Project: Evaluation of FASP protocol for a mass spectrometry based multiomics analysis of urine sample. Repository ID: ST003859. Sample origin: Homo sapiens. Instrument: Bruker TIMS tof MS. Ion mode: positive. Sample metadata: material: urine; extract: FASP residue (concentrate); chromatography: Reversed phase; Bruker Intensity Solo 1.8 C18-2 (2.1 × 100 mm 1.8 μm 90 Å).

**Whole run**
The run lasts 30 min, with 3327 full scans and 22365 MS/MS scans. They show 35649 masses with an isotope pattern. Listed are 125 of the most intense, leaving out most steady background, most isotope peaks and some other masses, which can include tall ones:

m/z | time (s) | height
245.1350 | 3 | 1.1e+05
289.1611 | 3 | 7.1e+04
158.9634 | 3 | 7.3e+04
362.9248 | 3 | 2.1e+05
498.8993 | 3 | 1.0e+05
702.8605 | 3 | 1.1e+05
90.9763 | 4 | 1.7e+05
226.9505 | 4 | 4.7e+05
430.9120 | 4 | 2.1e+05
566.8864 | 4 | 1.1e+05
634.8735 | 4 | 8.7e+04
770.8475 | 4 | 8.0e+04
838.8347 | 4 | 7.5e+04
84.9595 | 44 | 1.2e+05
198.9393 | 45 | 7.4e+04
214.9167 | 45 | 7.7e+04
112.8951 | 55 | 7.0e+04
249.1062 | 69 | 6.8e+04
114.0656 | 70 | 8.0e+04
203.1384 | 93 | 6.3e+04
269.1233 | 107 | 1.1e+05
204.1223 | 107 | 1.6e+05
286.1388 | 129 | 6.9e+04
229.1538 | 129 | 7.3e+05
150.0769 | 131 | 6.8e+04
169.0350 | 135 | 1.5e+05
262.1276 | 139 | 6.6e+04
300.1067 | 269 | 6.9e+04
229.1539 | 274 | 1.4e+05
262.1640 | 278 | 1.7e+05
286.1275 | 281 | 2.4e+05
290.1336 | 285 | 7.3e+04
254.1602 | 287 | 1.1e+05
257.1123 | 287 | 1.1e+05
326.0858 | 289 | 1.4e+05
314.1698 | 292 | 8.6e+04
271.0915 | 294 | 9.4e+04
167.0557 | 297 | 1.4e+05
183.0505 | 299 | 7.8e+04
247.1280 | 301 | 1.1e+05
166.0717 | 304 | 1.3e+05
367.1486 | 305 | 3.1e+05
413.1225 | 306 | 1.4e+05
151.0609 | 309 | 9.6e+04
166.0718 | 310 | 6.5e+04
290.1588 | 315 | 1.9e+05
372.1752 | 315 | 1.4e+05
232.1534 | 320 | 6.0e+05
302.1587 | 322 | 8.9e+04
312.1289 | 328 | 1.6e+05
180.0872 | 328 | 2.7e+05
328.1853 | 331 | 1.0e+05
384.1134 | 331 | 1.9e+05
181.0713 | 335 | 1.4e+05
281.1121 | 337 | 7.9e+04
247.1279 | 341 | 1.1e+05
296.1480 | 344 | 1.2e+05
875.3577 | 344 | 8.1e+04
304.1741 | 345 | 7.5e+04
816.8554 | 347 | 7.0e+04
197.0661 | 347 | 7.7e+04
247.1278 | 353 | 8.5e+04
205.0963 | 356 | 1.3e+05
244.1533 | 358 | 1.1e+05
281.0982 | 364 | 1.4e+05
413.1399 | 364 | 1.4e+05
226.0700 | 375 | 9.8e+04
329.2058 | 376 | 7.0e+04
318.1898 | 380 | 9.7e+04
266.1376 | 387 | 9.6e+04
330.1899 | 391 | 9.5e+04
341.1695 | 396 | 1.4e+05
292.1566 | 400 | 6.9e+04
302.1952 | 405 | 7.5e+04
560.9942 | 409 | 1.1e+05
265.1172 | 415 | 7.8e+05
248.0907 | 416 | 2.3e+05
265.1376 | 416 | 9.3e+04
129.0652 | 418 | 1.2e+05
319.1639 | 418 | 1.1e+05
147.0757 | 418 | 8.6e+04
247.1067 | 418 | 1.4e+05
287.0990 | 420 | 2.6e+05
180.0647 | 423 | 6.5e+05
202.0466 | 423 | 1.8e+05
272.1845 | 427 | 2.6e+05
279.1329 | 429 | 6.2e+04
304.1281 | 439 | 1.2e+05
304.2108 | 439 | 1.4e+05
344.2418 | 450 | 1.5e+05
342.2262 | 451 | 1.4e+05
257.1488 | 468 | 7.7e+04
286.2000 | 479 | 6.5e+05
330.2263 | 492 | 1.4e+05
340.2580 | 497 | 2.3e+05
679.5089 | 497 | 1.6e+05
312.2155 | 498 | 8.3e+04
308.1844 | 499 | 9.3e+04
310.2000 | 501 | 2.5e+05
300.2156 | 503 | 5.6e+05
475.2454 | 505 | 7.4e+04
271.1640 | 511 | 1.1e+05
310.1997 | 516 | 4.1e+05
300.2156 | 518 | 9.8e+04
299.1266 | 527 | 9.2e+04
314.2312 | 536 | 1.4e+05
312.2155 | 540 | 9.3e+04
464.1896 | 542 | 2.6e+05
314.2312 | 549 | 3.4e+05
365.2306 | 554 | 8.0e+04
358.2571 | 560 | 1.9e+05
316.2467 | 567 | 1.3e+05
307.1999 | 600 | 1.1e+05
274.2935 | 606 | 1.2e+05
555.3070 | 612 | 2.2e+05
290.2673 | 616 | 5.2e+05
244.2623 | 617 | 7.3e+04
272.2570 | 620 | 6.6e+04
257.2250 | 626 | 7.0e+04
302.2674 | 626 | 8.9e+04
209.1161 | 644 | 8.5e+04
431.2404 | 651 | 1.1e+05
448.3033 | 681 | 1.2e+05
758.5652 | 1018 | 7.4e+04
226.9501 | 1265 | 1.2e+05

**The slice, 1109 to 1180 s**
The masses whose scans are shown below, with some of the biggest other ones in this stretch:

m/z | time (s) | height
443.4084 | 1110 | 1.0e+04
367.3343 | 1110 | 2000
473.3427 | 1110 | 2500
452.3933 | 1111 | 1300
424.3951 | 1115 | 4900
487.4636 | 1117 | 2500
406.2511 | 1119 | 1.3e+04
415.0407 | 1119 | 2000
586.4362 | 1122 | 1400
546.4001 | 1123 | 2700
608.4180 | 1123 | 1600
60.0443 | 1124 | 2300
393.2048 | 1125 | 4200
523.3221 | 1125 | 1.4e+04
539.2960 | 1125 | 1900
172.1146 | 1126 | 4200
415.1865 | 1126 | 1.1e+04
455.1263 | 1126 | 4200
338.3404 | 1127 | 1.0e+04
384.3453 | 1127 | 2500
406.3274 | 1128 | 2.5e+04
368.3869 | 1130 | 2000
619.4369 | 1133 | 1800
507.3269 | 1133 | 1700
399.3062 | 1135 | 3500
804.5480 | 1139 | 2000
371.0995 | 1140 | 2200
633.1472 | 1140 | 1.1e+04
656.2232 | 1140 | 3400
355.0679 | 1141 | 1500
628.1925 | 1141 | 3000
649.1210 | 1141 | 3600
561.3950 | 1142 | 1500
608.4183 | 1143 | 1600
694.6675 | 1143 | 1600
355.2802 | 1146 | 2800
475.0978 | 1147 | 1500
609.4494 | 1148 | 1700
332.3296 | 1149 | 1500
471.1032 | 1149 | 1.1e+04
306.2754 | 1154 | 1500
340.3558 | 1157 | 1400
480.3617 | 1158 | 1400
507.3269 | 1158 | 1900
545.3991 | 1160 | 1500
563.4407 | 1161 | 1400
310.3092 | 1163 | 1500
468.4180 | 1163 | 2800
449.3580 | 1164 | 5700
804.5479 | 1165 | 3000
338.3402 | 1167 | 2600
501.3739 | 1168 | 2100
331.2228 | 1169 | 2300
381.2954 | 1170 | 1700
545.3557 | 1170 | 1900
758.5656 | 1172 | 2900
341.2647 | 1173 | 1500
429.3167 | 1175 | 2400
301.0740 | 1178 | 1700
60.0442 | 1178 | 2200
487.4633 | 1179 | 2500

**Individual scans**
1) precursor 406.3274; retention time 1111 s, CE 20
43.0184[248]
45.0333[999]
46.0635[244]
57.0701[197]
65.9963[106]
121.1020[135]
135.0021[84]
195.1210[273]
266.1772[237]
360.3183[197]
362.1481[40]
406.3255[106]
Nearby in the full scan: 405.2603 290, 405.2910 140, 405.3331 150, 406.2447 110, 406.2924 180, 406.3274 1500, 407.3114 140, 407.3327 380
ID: Tentative composition C23H45NNaO3+. Another ion of the same compound would help confirm this.
Peak assignments: 43.0184 C2H3O+ | 45.0333 C2H5O+ | 57.0701 C4H9+ | 65.9963 C3NO+ | 406.3255 C23H45NNaO3+ (precursor)

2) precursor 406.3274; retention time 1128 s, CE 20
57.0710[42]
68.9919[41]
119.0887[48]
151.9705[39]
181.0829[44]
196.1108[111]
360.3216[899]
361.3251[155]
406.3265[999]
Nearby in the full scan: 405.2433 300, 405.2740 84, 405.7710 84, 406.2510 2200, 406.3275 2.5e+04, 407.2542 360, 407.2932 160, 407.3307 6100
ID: Tentative composition C23H45NNaO3+. Another ion of the same compound would help confirm this.
Peak assignments: 181.0829 C8H14NaO3+ | 360.3216 C22H43NNaO+ loss of CH2O2 | 406.3265 C23H45NNaO3+ (precursor)

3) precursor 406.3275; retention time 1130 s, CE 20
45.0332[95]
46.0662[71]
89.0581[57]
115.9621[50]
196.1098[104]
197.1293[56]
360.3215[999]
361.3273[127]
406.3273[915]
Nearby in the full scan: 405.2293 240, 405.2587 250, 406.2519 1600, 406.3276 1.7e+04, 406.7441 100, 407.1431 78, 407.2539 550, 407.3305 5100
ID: The ion is C23H45NNaO3+. Another ion of the same compound would help confirm this.
Peak assignments: 45.0332 C2H5O+ | 360.3215 C22H43NNaO+ loss of CH2O2 | 406.3273 C23H45NNaO3+ (precursor)

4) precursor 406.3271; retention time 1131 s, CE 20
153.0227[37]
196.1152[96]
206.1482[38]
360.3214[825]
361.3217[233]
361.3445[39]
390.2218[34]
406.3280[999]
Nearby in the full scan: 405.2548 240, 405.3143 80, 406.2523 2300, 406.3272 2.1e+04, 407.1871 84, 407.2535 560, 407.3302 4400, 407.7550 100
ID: The ion is C23H45NNaO3+. Another ion of the same compound would help confirm this.
Peak assignments: 360.3214 C22H43NNaO+ loss of CH2O2 | 406.3280 C23H45NNaO3+ (precursor)

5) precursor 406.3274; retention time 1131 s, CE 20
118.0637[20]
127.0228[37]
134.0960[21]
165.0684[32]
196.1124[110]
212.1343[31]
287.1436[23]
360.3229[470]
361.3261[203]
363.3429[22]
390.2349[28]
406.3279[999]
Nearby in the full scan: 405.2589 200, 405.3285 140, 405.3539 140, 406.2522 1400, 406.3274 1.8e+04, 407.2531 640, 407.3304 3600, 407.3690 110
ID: The ion is C23H45NNaO3+. Another ion of the same compound would help confirm this.
Peak assignments: 118.0637 C8H8N+ | 134.0960 C9H12N+ | 360.3229 C22H43NNaO+ loss of CH2O2 | 406.3279 C23H45NNaO3+ (precursor)

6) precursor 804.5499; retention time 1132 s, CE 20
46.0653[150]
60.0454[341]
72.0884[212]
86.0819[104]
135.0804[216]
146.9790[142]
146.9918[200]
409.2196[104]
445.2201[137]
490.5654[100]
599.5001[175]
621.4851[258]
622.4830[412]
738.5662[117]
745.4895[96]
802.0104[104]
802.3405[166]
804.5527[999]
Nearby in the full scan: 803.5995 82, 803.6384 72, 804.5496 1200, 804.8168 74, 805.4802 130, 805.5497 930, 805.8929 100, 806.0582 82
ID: Tentative composition C44H80NNaO8P+. This scan alone may not settle the call.

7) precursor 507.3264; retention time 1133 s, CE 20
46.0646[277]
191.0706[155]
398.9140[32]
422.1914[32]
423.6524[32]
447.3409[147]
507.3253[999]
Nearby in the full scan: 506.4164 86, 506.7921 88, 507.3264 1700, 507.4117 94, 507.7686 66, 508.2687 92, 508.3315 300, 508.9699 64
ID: Candidate ion formulas, none certain: C23H48N4O6P+, score 0.20. Small ions: 46.0646 C2H8N+.

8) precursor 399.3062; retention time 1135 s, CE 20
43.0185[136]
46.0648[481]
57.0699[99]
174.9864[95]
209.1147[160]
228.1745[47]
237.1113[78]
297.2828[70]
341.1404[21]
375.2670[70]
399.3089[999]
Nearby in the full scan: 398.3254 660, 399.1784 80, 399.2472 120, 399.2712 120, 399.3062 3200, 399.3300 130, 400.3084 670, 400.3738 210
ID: Small ions: 57.0699 C4H9+, 46.0648 C2H8N+.

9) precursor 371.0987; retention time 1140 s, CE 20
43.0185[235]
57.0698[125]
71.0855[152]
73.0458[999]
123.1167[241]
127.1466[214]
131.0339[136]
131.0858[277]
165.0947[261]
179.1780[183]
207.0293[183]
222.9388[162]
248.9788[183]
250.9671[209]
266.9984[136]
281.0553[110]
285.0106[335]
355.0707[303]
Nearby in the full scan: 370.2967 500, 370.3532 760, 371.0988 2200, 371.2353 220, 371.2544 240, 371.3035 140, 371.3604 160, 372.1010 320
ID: Small ions: 123.1167 C9H15+, 71.0855 C5H11+, 57.0698 C4H9+.

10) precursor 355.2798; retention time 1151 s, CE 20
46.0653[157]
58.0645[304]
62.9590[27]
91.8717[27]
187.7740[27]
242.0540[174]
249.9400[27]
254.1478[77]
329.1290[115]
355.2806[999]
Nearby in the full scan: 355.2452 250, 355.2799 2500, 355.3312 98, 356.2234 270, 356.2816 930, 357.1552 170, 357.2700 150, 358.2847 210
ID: Small ions: 58.0645 C3H8N+, 46.0653 C2H8N+.

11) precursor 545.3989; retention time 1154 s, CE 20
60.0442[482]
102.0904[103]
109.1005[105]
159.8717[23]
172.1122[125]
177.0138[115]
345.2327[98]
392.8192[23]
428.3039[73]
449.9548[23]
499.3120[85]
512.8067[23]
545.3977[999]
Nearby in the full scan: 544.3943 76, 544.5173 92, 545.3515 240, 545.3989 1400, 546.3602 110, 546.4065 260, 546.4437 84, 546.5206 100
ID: Small ions: 109.1005 C8H13+, 60.0442 C2H6NO+.

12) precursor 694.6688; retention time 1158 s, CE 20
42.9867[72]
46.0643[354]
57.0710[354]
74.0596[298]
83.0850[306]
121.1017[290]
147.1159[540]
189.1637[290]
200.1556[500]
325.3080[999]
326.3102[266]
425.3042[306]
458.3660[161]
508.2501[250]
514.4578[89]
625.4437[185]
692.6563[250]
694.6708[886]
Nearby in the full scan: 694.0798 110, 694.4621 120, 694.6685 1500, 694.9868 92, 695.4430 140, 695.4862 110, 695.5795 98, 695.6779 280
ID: Candidate ion formulas, none certain: C44H88NO4+, score 0.72. If C44H88NO4+: fragments: 325.3080 C21H41O2+, 189.1637 C14H21+, 147.1159 C11H15+, 83.0850 C6H11+, 74.0596 C3H8NO+, 46.0643 C2H8N+.

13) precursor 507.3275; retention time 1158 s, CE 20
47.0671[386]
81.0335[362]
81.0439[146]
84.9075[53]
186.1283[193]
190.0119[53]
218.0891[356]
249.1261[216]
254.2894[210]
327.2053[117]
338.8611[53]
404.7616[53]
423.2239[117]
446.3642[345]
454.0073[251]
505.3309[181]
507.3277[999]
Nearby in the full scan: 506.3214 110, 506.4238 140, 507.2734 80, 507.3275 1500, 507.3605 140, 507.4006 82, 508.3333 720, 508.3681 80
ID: Small ions: 81.0439 C4H5N2+, 81.0335 C5H5O+.

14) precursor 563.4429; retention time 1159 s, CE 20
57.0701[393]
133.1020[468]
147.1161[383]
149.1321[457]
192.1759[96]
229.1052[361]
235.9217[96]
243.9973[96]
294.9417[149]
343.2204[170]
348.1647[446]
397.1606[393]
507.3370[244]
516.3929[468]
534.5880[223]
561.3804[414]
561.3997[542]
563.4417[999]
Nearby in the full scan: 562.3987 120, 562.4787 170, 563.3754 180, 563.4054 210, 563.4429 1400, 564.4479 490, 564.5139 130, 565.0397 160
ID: Small ions: 149.1321 C11H17+, 147.1161 C11H15+, 57.0701 C4H9+.

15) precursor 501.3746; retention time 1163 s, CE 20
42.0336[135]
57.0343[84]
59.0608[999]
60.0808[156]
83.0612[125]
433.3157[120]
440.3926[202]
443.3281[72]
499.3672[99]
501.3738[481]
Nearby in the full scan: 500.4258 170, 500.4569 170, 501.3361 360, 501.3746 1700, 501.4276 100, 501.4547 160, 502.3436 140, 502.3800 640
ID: Small ions: 60.0808 C3H10N+, 59.0608 C2H7N2+, 42.0336 C2H4N+.

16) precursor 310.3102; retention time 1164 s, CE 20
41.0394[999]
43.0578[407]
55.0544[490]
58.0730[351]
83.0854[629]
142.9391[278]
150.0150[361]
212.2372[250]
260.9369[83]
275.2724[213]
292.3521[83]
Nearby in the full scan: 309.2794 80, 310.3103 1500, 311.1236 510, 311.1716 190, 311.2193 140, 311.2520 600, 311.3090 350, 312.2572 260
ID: Neutral losses: H2O + NH3 to 275.2724. Small ions: 83.0854 C6H11+, 55.0544 C4H7+.

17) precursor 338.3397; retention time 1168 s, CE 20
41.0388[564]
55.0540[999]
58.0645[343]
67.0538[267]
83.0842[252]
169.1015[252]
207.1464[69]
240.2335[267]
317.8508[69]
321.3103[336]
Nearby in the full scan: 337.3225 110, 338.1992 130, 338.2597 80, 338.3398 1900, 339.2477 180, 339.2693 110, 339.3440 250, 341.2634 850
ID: Tentative composition C22H44NO+.
Peak assignments: 41.0388 C3H5+ | 55.0540 C4H7+ | 58.0645 C3H8N+ | 67.0538 C5H7+

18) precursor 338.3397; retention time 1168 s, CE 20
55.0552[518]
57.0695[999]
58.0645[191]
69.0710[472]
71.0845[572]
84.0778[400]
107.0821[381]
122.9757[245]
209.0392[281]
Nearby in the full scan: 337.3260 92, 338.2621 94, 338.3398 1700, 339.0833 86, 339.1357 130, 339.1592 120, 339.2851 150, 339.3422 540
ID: Tentative composition C22H44NO+.

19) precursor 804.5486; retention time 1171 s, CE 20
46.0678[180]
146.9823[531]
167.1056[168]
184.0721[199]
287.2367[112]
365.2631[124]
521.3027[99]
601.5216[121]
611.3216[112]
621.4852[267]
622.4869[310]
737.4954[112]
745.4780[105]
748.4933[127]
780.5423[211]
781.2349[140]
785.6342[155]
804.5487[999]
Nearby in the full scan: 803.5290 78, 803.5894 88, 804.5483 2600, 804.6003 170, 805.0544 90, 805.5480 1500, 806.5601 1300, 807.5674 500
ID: Tentative composition C46H79NO8P+.

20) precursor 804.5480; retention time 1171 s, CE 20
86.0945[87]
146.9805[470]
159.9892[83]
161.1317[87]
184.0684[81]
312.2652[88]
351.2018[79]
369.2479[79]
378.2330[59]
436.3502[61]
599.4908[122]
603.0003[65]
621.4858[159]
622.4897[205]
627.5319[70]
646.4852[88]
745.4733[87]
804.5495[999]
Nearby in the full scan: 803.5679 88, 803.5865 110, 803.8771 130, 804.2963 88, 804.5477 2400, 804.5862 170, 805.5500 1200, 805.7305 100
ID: Tentative composition C44H80NNaO8P+.
Peak assignments: 146.9805 C2H5NaO4P+ | 161.1317 C12H17+ | 312.2652 C20H35NNa+ | 351.2018 C19H29NO5+• | 621.4858 C41H65O4+ | 622.4897 C35H70NNaO4P+ | 745.4733 C41H71NaO8P+ loss of C3H9N | 804.5495 C44H80NNaO8P+ (precursor)

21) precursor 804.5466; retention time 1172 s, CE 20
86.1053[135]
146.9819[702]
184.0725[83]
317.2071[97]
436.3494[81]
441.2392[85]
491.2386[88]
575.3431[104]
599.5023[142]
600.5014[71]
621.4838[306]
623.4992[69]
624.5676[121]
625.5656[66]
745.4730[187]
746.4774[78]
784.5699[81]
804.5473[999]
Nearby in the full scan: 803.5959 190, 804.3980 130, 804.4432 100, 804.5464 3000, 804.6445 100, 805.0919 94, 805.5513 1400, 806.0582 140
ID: Likely formula C44H80NO8P ([M+Na]+, ion C44H80NNaO8P+).
Peak assignments: 146.9819 C2H5NaO4P+ | 317.2071 C18H30NaO3+ | 491.2386 C24H39NNaO6P+• | 575.3431 C31H53NaO6P+ | 599.5023 C39H67O4+ | 625.5656 C39H78O3P+ | 745.4730 C41H71NaO8P+ loss of C3H9N | 804.5473 C44H80NNaO8P+ (precursor)

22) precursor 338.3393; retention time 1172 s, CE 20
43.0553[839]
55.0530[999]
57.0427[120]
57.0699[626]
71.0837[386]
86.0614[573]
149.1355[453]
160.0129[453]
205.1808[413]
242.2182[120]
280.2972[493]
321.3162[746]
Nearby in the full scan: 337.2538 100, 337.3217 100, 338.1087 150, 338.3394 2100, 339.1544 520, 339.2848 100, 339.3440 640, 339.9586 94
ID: The ion is C22H44NO+. This scan alone may not settle the call.

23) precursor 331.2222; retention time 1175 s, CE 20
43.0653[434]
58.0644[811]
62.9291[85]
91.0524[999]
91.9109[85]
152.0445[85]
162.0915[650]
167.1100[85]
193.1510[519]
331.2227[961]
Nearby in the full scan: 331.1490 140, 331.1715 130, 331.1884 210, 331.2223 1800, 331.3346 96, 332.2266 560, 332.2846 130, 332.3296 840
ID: Small ions: 58.0644 C3H8N+.

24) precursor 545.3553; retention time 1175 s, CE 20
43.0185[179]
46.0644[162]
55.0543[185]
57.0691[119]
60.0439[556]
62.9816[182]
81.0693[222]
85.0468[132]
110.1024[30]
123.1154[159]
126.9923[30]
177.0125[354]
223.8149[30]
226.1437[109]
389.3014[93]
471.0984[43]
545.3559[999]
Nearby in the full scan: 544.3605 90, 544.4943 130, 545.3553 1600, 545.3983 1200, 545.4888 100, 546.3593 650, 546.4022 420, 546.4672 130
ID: Small ions: 81.0693 C6H9+, 60.0439 C2H6NO+, 57.0691 C4H9+, 55.0543 C4H7+, 46.0644 C2H8N+.

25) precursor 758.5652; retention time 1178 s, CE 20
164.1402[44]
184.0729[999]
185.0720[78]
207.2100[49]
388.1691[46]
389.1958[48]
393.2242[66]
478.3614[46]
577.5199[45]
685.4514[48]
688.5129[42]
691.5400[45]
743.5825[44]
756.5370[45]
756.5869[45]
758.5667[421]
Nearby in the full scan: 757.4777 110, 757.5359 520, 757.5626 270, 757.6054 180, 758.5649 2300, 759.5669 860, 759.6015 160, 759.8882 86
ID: PC 34:2, C42H80NO8P, [M+H]+; phosphatidylcholine by its class-specific fragments. Only the total of carbons and double bonds is known.
Peak assignments: 184.0729 C5H15NO4P+ | 207.2100 C15H27+ | 758.5667 C42H81NO8P+ (precursor)

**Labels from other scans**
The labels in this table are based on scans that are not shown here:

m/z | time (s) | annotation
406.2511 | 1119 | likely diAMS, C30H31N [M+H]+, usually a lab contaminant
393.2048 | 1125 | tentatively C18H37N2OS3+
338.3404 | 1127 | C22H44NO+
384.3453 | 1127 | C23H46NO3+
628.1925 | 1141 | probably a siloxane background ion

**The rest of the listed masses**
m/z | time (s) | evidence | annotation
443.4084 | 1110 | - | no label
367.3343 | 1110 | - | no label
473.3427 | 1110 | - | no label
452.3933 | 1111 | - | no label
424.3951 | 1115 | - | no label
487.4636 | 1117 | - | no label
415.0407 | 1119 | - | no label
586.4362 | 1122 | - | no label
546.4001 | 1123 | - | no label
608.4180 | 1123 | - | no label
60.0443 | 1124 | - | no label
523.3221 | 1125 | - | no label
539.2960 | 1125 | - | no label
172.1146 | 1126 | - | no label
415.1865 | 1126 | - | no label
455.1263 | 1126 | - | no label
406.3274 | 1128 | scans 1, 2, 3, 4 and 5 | tentatively C23H45NNaO3+
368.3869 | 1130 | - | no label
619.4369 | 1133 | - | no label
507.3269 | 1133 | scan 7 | no label
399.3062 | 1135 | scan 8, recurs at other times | no label (perhaps background, or a peak's tail)
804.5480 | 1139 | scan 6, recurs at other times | tentatively C44H80NNaO8P+ (perhaps background, or a peak's tail)
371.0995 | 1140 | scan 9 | no label
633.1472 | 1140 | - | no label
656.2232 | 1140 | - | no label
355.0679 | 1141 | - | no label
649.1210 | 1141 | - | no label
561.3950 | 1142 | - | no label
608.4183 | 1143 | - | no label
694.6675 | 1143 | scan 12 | no label
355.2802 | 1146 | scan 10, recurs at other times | no label (perhaps background, or a peak's tail)
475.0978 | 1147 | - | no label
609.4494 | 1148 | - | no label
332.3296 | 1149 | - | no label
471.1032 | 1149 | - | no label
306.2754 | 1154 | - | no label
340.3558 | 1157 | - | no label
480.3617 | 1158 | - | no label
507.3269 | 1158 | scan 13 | no label
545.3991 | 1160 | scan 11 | no label
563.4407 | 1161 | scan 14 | no label
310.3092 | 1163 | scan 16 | no label
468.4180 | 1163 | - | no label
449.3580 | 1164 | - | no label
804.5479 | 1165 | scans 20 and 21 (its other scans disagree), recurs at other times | probably C44H80NO8P [M+Na]+ (perhaps background, or a peak's tail)
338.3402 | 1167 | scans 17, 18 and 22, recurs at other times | tentatively C22H44NO+ (perhaps background, or a peak's tail)
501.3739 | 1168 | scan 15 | no label
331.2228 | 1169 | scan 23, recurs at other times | no label (perhaps background, or a peak's tail)
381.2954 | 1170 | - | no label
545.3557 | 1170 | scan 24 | no label
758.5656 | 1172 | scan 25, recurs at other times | PC 34:2, C42H80NO8P [M+H]+ (perhaps background, or a peak's tail)
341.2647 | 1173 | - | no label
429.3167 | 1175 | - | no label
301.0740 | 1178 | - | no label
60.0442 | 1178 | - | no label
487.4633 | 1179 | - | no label